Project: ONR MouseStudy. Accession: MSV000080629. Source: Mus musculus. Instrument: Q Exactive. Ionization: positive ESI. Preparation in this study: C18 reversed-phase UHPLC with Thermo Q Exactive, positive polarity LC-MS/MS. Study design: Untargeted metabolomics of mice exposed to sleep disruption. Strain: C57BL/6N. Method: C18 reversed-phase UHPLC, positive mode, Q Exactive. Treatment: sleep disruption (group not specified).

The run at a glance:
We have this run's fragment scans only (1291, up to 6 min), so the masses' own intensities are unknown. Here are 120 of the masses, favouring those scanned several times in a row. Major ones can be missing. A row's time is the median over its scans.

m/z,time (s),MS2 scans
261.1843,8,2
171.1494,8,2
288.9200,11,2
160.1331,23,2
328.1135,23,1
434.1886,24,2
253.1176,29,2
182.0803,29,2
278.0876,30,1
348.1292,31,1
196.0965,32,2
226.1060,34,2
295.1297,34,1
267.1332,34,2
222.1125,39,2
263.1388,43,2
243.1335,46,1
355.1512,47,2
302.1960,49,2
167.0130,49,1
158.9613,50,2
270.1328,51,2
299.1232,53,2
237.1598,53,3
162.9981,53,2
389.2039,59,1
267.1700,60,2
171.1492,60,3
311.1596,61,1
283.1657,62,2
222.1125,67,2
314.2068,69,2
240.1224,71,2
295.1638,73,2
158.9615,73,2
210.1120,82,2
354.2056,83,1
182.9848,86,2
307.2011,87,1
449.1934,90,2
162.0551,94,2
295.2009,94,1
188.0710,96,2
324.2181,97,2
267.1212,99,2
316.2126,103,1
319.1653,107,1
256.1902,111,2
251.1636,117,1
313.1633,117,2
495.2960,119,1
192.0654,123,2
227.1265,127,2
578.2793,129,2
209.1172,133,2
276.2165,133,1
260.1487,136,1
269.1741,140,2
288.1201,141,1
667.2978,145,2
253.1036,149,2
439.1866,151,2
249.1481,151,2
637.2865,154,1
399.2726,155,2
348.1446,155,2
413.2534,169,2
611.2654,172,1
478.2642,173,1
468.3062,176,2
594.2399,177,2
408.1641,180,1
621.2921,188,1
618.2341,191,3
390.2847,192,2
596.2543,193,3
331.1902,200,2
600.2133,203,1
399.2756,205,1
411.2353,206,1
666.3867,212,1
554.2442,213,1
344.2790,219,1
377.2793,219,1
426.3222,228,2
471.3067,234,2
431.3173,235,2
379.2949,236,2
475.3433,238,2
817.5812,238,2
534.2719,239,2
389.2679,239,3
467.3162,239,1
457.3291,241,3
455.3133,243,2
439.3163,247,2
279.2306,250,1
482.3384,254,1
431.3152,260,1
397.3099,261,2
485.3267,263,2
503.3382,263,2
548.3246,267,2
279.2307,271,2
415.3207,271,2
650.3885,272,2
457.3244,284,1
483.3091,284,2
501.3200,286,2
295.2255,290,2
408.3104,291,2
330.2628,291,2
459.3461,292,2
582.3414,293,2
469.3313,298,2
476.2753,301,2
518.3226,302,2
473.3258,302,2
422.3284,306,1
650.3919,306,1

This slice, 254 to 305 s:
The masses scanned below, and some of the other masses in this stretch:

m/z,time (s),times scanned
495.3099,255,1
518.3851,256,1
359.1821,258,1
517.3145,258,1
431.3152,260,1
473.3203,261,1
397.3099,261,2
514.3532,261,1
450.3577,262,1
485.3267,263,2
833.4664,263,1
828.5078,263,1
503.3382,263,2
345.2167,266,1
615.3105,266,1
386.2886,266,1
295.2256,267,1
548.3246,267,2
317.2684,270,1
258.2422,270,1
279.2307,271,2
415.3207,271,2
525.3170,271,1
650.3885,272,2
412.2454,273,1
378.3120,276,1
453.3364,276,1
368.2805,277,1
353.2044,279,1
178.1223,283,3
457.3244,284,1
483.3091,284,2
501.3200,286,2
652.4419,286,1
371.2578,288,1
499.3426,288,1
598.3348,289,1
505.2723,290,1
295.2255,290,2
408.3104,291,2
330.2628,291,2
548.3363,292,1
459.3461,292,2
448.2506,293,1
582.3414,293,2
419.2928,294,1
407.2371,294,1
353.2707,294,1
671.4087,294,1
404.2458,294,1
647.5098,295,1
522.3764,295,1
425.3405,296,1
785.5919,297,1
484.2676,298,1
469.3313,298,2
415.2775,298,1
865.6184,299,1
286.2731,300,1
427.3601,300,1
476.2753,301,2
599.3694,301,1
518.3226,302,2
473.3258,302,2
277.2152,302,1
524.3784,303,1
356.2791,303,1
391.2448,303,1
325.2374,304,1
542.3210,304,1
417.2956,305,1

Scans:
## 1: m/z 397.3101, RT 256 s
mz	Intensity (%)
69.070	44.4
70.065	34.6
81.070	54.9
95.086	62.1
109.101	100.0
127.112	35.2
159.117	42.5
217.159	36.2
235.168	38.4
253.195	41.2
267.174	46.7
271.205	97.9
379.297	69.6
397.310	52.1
Small ions: 159.117 C12H15+, 109.101 C8H13+, 95.086 C7H11+, 81.070 C6H9+, 70.065 C4H8N+, 69.070 C5H9+. Often a marker: 70.065 (proline immonium); isomers are possible.

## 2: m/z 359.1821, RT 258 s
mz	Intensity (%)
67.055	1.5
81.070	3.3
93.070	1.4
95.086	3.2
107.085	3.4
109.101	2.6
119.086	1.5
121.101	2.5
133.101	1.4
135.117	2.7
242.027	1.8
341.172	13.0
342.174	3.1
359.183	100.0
C19H28NaO5+; most likely C19H28O5 as [M+Na]+. No structure assigned. (p = 0.94).
Assigned peaks: 359.183 = C19H28NaO5+ precursor; 341.172 = C19H26NaO4+; 135.117 = C10H15+; 119.086 = C9H11+; 109.101 = C8H13+; 107.085 = C8H11+; 95.086 = C7H11+; 93.070 = C7H9+; 81.070 = C6H9+; 67.055 = C5H7+

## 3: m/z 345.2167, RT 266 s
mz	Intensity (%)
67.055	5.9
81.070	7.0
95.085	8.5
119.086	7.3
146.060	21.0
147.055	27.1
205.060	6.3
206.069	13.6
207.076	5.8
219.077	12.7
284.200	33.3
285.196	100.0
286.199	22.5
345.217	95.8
C20H29N2O3+; most likely C20H28N2O3 as [M+H]+. No structure assigned. (p = 0.84).
Assigned peaks: 345.217 = C20H29N2O3+ precursor; 285.196 = C18H25N2O+; 284.200 = C19H26NO+; 219.077 = C11H11N2O3+; 207.076 = C10H11N2O3+; 206.069 = C10H10N2O3+•; 205.060 = C10H9N2O3+; 147.055 = C8H7N2O+; 146.060 = C9H8NO+; 119.086 = C9H11+; 95.085 = C7H11+; 81.070 = C6H9+; 67.055 = C5H7+

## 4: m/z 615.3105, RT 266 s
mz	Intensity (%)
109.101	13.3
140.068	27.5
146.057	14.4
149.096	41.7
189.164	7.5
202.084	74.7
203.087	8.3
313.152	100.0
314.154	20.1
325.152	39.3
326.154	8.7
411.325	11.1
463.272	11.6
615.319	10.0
C33H44N4NaO6+; most likely C33H44N4O6 as [M+Na]+. No structure assigned. (p = 0.92).
Assigned peaks: 615.319 = C33H44N4NaO6+ precursor; 202.084 = C10H13NNaO2+; 189.164 = C14H21+; 149.096 = C10H13O+; 146.057 = C7H9NNaO+; 140.068 = C5H11NNaO2+; 109.101 = C8H13+
Structure candidates for C33H44N4O6 [M+Na]+, most likely first: Urobilinogen, CCC1=C(C)C(Cc2[nH]c(Cc3[nH]c(CC4NC(=O)C(C)=C4CC)c(C)c3CCC(=O)O)c(CCC(=O)O)c2C)NC1=O (0.50); CCC1=C(C)C(Cc2[nH]c(Cc3[nH]c(CC4NC(=O)C(CC)=C4C)c(C)c3CCC(=O)O)c(CCC(=O)O)c2C)NC1=O (0.08); other (0.42)

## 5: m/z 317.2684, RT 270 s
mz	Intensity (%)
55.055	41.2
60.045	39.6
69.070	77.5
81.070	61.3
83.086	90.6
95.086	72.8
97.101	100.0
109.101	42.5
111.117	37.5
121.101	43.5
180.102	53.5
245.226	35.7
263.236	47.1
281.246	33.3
C18H37O4+; most likely C18H36O4 as [M+H]+. No structure assigned. (p = 0.95).
Assigned peaks: 281.246 = C18H33O2+; 263.236 = C18H31O+; 245.226 = C18H29+; 111.117 = C8H15+; 109.101 = C8H13+; 97.101 = C7H13+; 95.086 = C7H11+; 83.086 = C6H11+; 81.070 = C6H9+; 69.070 = C5H9+; 55.055 = C4H7+

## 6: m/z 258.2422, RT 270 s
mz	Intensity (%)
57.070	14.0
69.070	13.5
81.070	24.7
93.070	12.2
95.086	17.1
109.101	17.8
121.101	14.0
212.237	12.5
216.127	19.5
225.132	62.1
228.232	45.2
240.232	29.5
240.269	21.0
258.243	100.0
The ion is C15H32NO2+. (p = 1.00).
Assigned peaks: 258.243 = C15H32NO2+ precursor; 240.232 = C15H30NO+; 228.232 = C14H30NO+; 212.237 = C14H30N+; 109.101 = C8H13+; 95.086 = C7H11+; 93.070 = C7H9+; 81.070 = C6H9+; 69.070 = C5H9+; 57.070 = C4H9+

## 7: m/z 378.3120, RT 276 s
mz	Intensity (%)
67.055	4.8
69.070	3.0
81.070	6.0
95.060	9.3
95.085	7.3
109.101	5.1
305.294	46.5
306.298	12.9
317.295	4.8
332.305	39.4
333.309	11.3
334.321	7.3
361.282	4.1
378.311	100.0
C22H40N3O2+; most likely C22H39N3O2 as [M+H]+. No structure assigned. (p = 0.80).
Assigned peaks: 378.311 = C22H40N3O2+ precursor; 334.321 = C21H40N3+; 332.305 = C21H38N3+; 317.295 = C21H37N2+; 305.294 = C20H37N2+; 109.101 = C8H13+; 95.085 = C7H11+; 95.060 = C5H7N2+; 81.070 = C6H9+; 69.070 = C5H9+; 67.055 = C5H7+

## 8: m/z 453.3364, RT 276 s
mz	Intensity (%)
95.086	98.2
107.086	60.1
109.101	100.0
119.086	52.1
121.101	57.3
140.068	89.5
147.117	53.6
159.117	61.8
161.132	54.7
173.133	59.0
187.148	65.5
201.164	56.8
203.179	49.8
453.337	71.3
The ion is C30H45O3+. (p = 1.00).
Assigned peaks: 453.337 = C30H45O3+ precursor; 203.179 = C15H23+; 201.164 = C15H21+; 187.148 = C14H19+; 173.133 = C13H17+; 161.132 = C12H17+; 159.117 = C12H15+; 147.117 = C11H15+; 119.086 = C9H11+; 109.101 = C8H13+; 107.086 = C8H11+; 95.086 = C7H11+

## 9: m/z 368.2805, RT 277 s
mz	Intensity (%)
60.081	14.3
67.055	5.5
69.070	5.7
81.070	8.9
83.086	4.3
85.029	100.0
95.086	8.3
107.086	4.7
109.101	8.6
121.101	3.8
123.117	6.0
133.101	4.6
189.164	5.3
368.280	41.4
The ion is C21H38NO4+. (p = 1.00). Class: Fatty Acyls.
Assigned peaks: 368.280 = C21H38NO4+ precursor; 189.164 = C14H21+; 123.117 = C9H15+; 109.101 = C8H13+; 107.086 = C8H11+; 95.086 = C7H11+; 85.029 = C4H5O2+; 83.086 = C6H11+; 81.070 = C6H9+; 69.070 = C5H9+; 67.055 = C5H7+; 60.081 = C3H10N+

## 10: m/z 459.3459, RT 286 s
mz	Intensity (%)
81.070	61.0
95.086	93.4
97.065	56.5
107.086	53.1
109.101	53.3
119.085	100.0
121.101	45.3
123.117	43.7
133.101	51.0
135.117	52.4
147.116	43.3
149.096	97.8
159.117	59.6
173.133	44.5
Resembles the [M+H]+ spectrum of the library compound (CC(C(O)C=CC(C)(C)O)C1CCC2(C)C3C(=O)C=C4C(CCC(O)C4(C)C)C3(C)CCC12C, m/z 473.3625); the precursor differs by -CH2. Ion C29H47O4+, neutral C29H46O4. The formula is firmer than the structure.
Assigned peaks: 173.133 = C13H17+; 159.117 = C12H15+; 149.096 = C10H13O+; 147.116 = C11H15+; 135.117 = C10H15+; 123.117 = C9H15+; 119.085 = C9H11+; 109.101 = C8H13+; 107.086 = C8H11+; 97.065 = C6H9O+; 95.086 = C7H11+; 81.070 = C6H9+

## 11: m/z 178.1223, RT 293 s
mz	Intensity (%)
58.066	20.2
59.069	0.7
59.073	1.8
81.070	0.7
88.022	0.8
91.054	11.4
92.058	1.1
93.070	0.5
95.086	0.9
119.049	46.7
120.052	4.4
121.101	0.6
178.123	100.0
The ion is C11H16NO+. (p = 1.00).
Assigned peaks: 178.123 = C11H16NO+ precursor; 119.049 = C8H7O+; 91.054 = C7H7+; 58.066 = C3H8N+
Structure candidates for C11H16NO [M]+, most likely first: (3-formylphenyl)methyl-trimethylazanium, C[N+](C)(C)Cc1cccc(C=O)c1 (0.34); (2-formylphenyl)methyl-trimethylazanium, C[N+](C)(C)Cc1ccccc1C=O (0.27); trimethyl(phenacyl)azanium, C[N+](C)(C)CC(=O)c1ccccc1 (0.16); (4-formylphenyl)methyl-trimethylazanium, C[N+](C)(C)Cc1ccc(C=O)cc1 (0.04); other (0.19)

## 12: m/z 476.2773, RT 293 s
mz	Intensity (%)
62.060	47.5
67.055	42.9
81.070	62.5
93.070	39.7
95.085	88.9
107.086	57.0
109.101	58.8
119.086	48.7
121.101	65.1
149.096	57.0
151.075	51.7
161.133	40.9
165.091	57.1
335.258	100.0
lysophosphatidylethanolamine; LPE 18:3; C23H42NO7P; [M+H]+. The chain is known only by its carbons and double bonds.
Assigned peaks: 335.258 = C21H35O3+; 165.091 = C10H13O2+; 161.133 = C12H17+; 151.075 = C9H11O2+; 149.096 = C10H13O+; 119.086 = C9H11+; 109.101 = C8H13+; 107.086 = C8H11+; 95.085 = C7H11+; 93.070 = C7H9+; 81.070 = C6H9+; 67.055 = C5H7+; 62.060 = C2H8NO+

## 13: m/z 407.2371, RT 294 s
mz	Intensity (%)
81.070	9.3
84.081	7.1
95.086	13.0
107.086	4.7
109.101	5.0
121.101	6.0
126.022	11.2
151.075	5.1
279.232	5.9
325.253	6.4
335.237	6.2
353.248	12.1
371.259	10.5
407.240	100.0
Mass differences fit HCl to 371.259. Small ions: 109.101 C8H13+, 107.086 C8H11+, 95.086 C7H11+, 84.081 C5H10N+, 81.070 C6H9+. Often a marker: 84.081 (lysine or pipecolate immonium); isomers are possible.

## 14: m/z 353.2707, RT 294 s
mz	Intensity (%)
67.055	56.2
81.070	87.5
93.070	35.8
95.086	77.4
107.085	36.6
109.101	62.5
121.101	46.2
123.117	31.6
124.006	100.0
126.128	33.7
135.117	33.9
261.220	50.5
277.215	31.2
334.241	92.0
The ion is C21H37O4+. (p = 1.00).
Assigned peaks: 277.215 = C18H29O2+; 261.220 = C18H29O+; 135.117 = C10H15+; 123.117 = C9H15+; 109.101 = C8H13+; 107.085 = C8H11+; 95.086 = C7H11+; 93.070 = C7H9+; 81.070 = C6H9+; 67.055 = C5H7+

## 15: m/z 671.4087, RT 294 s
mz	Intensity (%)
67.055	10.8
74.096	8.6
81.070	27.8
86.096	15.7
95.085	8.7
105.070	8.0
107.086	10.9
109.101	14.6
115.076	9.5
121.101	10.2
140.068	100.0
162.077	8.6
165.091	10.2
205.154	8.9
Small ions: 115.076 C6H11O2+, 109.101 C8H13+, 107.086 C8H11+, 105.070 C8H9+, 95.085 C7H11+, 86.096 C5H12N+, 81.070 C6H9+, 74.096 C4H12N+, 67.055 C5H7+. Often a marker: 86.096 (leucine or isoleucine immonium); isomers are possible.

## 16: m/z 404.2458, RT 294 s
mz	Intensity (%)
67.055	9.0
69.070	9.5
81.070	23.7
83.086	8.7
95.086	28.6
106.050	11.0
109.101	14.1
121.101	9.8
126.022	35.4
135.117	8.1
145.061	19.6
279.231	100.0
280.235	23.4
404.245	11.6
Ion formula probably C20H38NO5S+. (p = 0.68).
Assigned peaks: 404.245 = C20H38NO5S+ precursor; 279.231 = C18H31O2+; 135.117 = C10H15+; 126.022 = C2H8NO3S+; 109.101 = C8H13+; 106.050 = C3H8NO3+; 95.086 = C7H11+; 83.086 = C6H11+; 81.070 = C6H9+; 69.070 = C5H9+; 67.055 = C5H7+

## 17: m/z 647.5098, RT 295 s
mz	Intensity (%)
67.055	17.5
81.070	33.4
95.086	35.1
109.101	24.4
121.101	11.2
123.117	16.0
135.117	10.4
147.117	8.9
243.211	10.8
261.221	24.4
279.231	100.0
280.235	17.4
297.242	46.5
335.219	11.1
Ion formula probably C36H71O9+. This ion alone may not settle the call. (p = 0.86).
Assigned peaks: 297.242 = C18H33O3+; 279.231 = C18H31O2+; 261.221 = C18H29O+; 243.211 = C18H27+; 147.117 = C11H15+; 135.117 = C10H15+; 123.117 = C9H15+; 109.101 = C8H13+; 95.086 = C7H11+; 81.070 = C6H9+; 67.055 = C5H7+

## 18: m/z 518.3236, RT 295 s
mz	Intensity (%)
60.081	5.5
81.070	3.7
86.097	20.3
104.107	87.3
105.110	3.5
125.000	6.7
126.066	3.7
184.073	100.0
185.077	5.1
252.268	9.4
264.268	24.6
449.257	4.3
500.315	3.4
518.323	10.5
[M+H]+ of LPC 18:3, C26H48NO7P (rule-based lipid annotation). The chain is known only by its carbons and double bonds.
Assigned peaks: 518.323 = C26H49NO7P+ precursor; 264.268 = C18H34N+; 252.268 = C17H34N+; 184.073 = C5H15NO4P+; 125.000 = C2H6O4P+; 104.107 = C5H14NO+; 86.097 = C5H12N+; 60.081 = C3H10N+

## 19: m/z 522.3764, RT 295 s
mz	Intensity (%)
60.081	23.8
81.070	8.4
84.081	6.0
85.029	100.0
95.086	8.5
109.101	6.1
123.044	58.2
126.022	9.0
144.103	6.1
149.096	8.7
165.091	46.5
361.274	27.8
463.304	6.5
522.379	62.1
C30H52NO6+; most likely C30H51NO6 as [M+H]+. No structure assigned. (p = 0.83). Class: Fatty Acyls.
Assigned peaks: 522.379 = C30H52NO6+ precursor; 463.304 = C27H43O6+; 361.274 = C23H37O3+; 165.091 = C10H13O2+; 149.096 = C10H13O+; 144.103 = C7H14NO2+; 123.044 = C7H7O2+; 109.101 = C8H13+; 95.086 = C7H11+; 85.029 = C4H5O2+; 84.081 = C5H10N+; 81.070 = C6H9+; 60.081 = C3H10N+
Structure candidates for C30H51NO6 [M+H]+, most likely first: C[N+](C)(C)CC(CC(=O)[O-])OC(=O)CCCCCCCCCCCCCCCCc1cc(O)cc(O)c1 (in silico) (0.13); CC(CCCCCCCCCCCCCCc1cc(O)cc(O)c1)C(=O)OC(CC(=O)[O-])C[N+](C)(C)C (in silico) (0.04); other (0.83)

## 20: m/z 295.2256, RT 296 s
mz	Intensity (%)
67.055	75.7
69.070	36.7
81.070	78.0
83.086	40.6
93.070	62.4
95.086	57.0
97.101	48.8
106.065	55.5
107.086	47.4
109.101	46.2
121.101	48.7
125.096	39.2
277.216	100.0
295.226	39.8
The ion is C18H31O3+. (p = 1.00).
Assigned peaks: 295.226 = C18H31O3+ precursor; 277.216 = C18H29O2+; 125.096 = C8H13O+; 109.101 = C8H13+; 107.086 = C8H11+; 97.101 = C7H13+; 95.086 = C7H11+; 93.070 = C7H9+; 83.086 = C6H11+; 81.070 = C6H9+; 69.070 = C5H9+; 67.055 = C5H7+

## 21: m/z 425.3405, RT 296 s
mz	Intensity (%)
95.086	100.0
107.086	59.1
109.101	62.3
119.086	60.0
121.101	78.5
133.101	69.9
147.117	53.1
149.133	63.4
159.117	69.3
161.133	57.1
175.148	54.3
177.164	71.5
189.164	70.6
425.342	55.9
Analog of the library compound (CC(=CCCC(C)C1CCC2(C)C3=CCC4C(C)(C)C(=O)CCC4(C)C3CCC12C)C(=O)O); mass difference -30.0106, -CH2O. So [M+H]+ of C29H44O2. Treat the relationship as a lead only.
Assigned peaks: 425.342 = C29H45O2+ precursor; 189.164 = C14H21+; 177.164 = C13H21+; 175.148 = C13H19+; 161.133 = C12H17+; 159.117 = C12H15+; 149.133 = C11H17+; 147.117 = C11H15+; 119.086 = C9H11+; 109.101 = C8H13+; 107.086 = C8H11+; 95.086 = C7H11+

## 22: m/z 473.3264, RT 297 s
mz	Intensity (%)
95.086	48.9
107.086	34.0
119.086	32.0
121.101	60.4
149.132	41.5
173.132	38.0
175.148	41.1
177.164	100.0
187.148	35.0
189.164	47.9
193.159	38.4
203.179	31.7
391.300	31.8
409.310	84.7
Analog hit: Platanic acid | CC(=O)C1CCC2(C(=O)O)CCC3(C)C(CCC4C5(C)CCC(O)C(C)(C)C5CCC43C)C12 | [M+H]+ | delta +13.9793 | +O -H2. Ion C29H45O5+, neutral C29H44O5. The scaffold is a hypothesis.
Assigned peaks: 409.310 = C28H41O2+; 391.300 = C28H39O+; 203.179 = C15H23+; 189.164 = C14H21+; 187.148 = C14H19+; 177.164 = C13H21+; 175.148 = C13H19+; 173.132 = C13H17+; 149.132 = C11H17+; 119.086 = C9H11+; 107.086 = C8H11+; 95.086 = C7H11+

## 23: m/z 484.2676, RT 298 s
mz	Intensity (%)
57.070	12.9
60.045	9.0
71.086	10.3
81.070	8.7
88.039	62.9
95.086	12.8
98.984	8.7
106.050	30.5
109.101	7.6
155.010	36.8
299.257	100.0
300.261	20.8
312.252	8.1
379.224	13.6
A weak lead: LPS 15:0, C21H42NO9P, [M+H]+. (p = 0.60).
Assigned peaks: 379.224 = C18H36O6P+; 312.252 = C18H34NO3+; 299.257 = C18H35O3+; 155.010 = C3H8O5P+; 109.101 = C8H13+; 106.050 = C3H8NO3+; 98.984 = H4O4P+; 95.086 = C7H11+; 88.039 = C3H6NO2+; 81.070 = C6H9+; 71.086 = C5H11+; 60.045 = C2H6NO+; 57.070 = C4H9+

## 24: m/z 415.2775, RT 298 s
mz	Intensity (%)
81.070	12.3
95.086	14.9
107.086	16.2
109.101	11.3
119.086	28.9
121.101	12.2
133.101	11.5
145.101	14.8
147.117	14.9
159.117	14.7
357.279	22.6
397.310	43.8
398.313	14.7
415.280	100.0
Small ions: 159.117 C12H15+, 147.117 C11H15+, 145.101 C11H13+, 119.086 C9H11+, 109.101 C8H13+, 107.086 C8H11+, 95.086 C7H11+, 81.070 C6H9+.

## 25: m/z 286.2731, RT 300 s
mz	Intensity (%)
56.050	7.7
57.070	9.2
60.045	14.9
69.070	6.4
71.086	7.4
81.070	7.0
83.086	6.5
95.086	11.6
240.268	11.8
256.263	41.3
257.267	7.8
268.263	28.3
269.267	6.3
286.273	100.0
C17H36NO2+; most likely C17H35NO2 as [M+H]+. No structure assigned. (p = 0.75).
Assigned peaks: 286.273 = C17H36NO2+ precursor; 268.263 = C17H34NO+; 256.263 = C16H34NO+; 240.268 = C16H34N+; 95.086 = C7H11+; 83.086 = C6H11+; 81.070 = C6H9+; 71.086 = C5H11+; 69.070 = C5H9+; 60.045 = C2H6NO+; 57.070 = C4H9+; 56.050 = C3H6N+

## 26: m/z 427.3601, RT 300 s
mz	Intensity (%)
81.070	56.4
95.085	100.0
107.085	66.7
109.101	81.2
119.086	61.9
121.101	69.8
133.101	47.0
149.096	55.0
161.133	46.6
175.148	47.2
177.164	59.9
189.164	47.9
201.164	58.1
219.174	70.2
The ion is C29H47O2+. (p = 1.00). Class: Prenol lipids.
Assigned peaks: 219.174 = C15H23O+; 201.164 = C15H21+; 189.164 = C14H21+; 177.164 = C13H21+; 175.148 = C13H19+; 161.133 = C12H17+; 149.096 = C10H13O+; 119.086 = C9H11+; 109.101 = C8H13+; 107.085 = C8H11+; 95.085 = C7H11+; 81.070 = C6H9+

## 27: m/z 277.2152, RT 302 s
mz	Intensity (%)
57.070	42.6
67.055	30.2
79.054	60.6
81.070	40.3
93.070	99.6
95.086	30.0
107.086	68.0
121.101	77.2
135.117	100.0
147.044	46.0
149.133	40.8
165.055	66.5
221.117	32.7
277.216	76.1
[M+H-H2O]+ of FA 18:3;O, C18H30O3; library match, given at the level the spectrum supports. The places of the oxygens and of any double bond are not determined.
Assigned peaks: 277.216 = C18H29O2+ precursor; 149.133 = C11H17+; 135.117 = C10H15+; 107.086 = C8H11+; 95.086 = C7H11+; 93.070 = C7H9+; 81.070 = C6H9+; 79.054 = C6H7+; 67.055 = C5H7+; 57.070 = C4H9+

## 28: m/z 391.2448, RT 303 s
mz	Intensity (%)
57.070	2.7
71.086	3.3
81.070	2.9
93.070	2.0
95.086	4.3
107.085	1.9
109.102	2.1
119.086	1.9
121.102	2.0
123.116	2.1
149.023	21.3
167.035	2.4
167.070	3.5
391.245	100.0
C21H36NaO5+; most likely C21H36O5 as [M+Na]+. No structure assigned. (p = 0.93).
Assigned peaks: 391.245 = C21H36NaO5+ precursor; 167.070 = C9H11O3+; 167.035 = C8H7O4+; 149.023 = C8H5O3+; 123.116 = C9H15+; 119.086 = C9H11+; 109.102 = C8H13+; 107.085 = C8H11+; 95.086 = C7H11+; 93.070 = C7H9+; 81.070 = C6H9+; 71.086 = C5H11+; 57.070 = C4H9+

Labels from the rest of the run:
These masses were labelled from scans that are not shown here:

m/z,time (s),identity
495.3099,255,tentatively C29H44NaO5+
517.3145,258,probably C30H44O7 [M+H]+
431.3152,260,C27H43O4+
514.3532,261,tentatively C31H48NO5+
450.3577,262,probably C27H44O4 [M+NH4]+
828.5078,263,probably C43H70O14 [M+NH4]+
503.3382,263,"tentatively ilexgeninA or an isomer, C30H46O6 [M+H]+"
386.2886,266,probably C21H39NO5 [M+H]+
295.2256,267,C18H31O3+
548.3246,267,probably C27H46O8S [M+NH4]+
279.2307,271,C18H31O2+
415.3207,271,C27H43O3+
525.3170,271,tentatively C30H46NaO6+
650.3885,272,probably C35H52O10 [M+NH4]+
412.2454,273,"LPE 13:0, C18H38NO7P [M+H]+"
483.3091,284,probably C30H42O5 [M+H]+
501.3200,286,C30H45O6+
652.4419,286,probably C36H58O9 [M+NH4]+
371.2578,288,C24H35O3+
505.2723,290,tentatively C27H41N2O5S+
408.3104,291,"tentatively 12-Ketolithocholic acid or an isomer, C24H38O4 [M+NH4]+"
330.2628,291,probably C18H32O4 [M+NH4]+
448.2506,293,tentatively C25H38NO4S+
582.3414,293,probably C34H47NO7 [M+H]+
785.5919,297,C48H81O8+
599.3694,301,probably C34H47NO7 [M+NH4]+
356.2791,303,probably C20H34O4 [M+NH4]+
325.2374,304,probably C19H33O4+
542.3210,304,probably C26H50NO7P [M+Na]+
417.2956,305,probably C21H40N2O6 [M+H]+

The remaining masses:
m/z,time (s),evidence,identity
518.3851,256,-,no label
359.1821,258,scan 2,probably C19H28O5 [M+Na]+
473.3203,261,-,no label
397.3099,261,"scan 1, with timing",probably [M+H-2H2O]+ of the molecule that gives 450.3577 (C27H44O4)
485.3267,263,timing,probably [M+H-H2O]+ of the molecule that gives 503.3382 (tentatively ilexgeninA or an isomer)
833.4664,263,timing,probably [M+Na]+ of the molecule that gives 828.5078 (C43H70O14)
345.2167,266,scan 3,probably C20H28N2O3 [M+H]+
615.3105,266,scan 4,probably C33H44N4O6 [M+Na]+
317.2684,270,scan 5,probably C18H36O4 [M+H]+
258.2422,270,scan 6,C15H32NO2+
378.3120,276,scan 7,probably C22H39N3O2 [M+H]+
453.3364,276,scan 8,C30H45O3+
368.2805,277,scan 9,C21H38NO4+
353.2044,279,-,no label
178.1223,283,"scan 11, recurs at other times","C11H16NO+ (perhaps background, or a peak's tail)"
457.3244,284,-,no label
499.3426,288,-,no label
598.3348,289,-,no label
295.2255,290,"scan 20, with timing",probably [M+H-H2O]+ of the molecule that gives 330.2628 (C18H32O4)
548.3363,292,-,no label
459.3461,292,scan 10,probably C29H46O4 [M+H]+
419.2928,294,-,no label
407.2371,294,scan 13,no label
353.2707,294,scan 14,C21H37O4+
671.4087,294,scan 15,no label
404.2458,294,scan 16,tentatively C20H38NO5S+
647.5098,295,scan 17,tentatively C36H71O9+
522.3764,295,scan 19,probably C30H51NO6 [M+H]+
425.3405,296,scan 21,probably C29H44O2 [M+H]+
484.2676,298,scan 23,"tentatively LPS 15:0, C21H42NO9P [M+H]+"
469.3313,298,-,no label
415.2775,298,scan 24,no label
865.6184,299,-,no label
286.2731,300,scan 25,probably C17H35NO2 [M+H]+
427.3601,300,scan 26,C29H47O2+
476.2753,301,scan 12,"LPE 18:3, C23H42NO7P [M+H]+"
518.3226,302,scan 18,"LPC 18:3, C26H48NO7P [M+H]+"
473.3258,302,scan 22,probably C29H44O5 [M+H]+
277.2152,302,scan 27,"putatively FA 18:3;O, C18H30O3 [M+H-H2O]+"
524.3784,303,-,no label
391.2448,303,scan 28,probably C21H36O5 [M+Na]+

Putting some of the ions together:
- At 262 s, 2 masses probably come from one molecule, C27H44O4: 450.3577 [M+NH4]+ and 397.3099 [M+H-2H2O]+.
- At 263 s, 2 masses probably come from one molecule, C43H70O14: 828.5078 [M+NH4]+ and 833.4664 [M+Na]+.
- At 263 s, 2 masses probably come from one molecule, tentatively ilexgeninA or an isomer (C30H46O6): 503.3382 [M+H]+ and 485.3267 [M+H-H2O]+.
- At 291 s, 2 masses probably come from one molecule, C18H32O4: 330.2628 [M+NH4]+ and 295.2255 [M+H-H2O]+.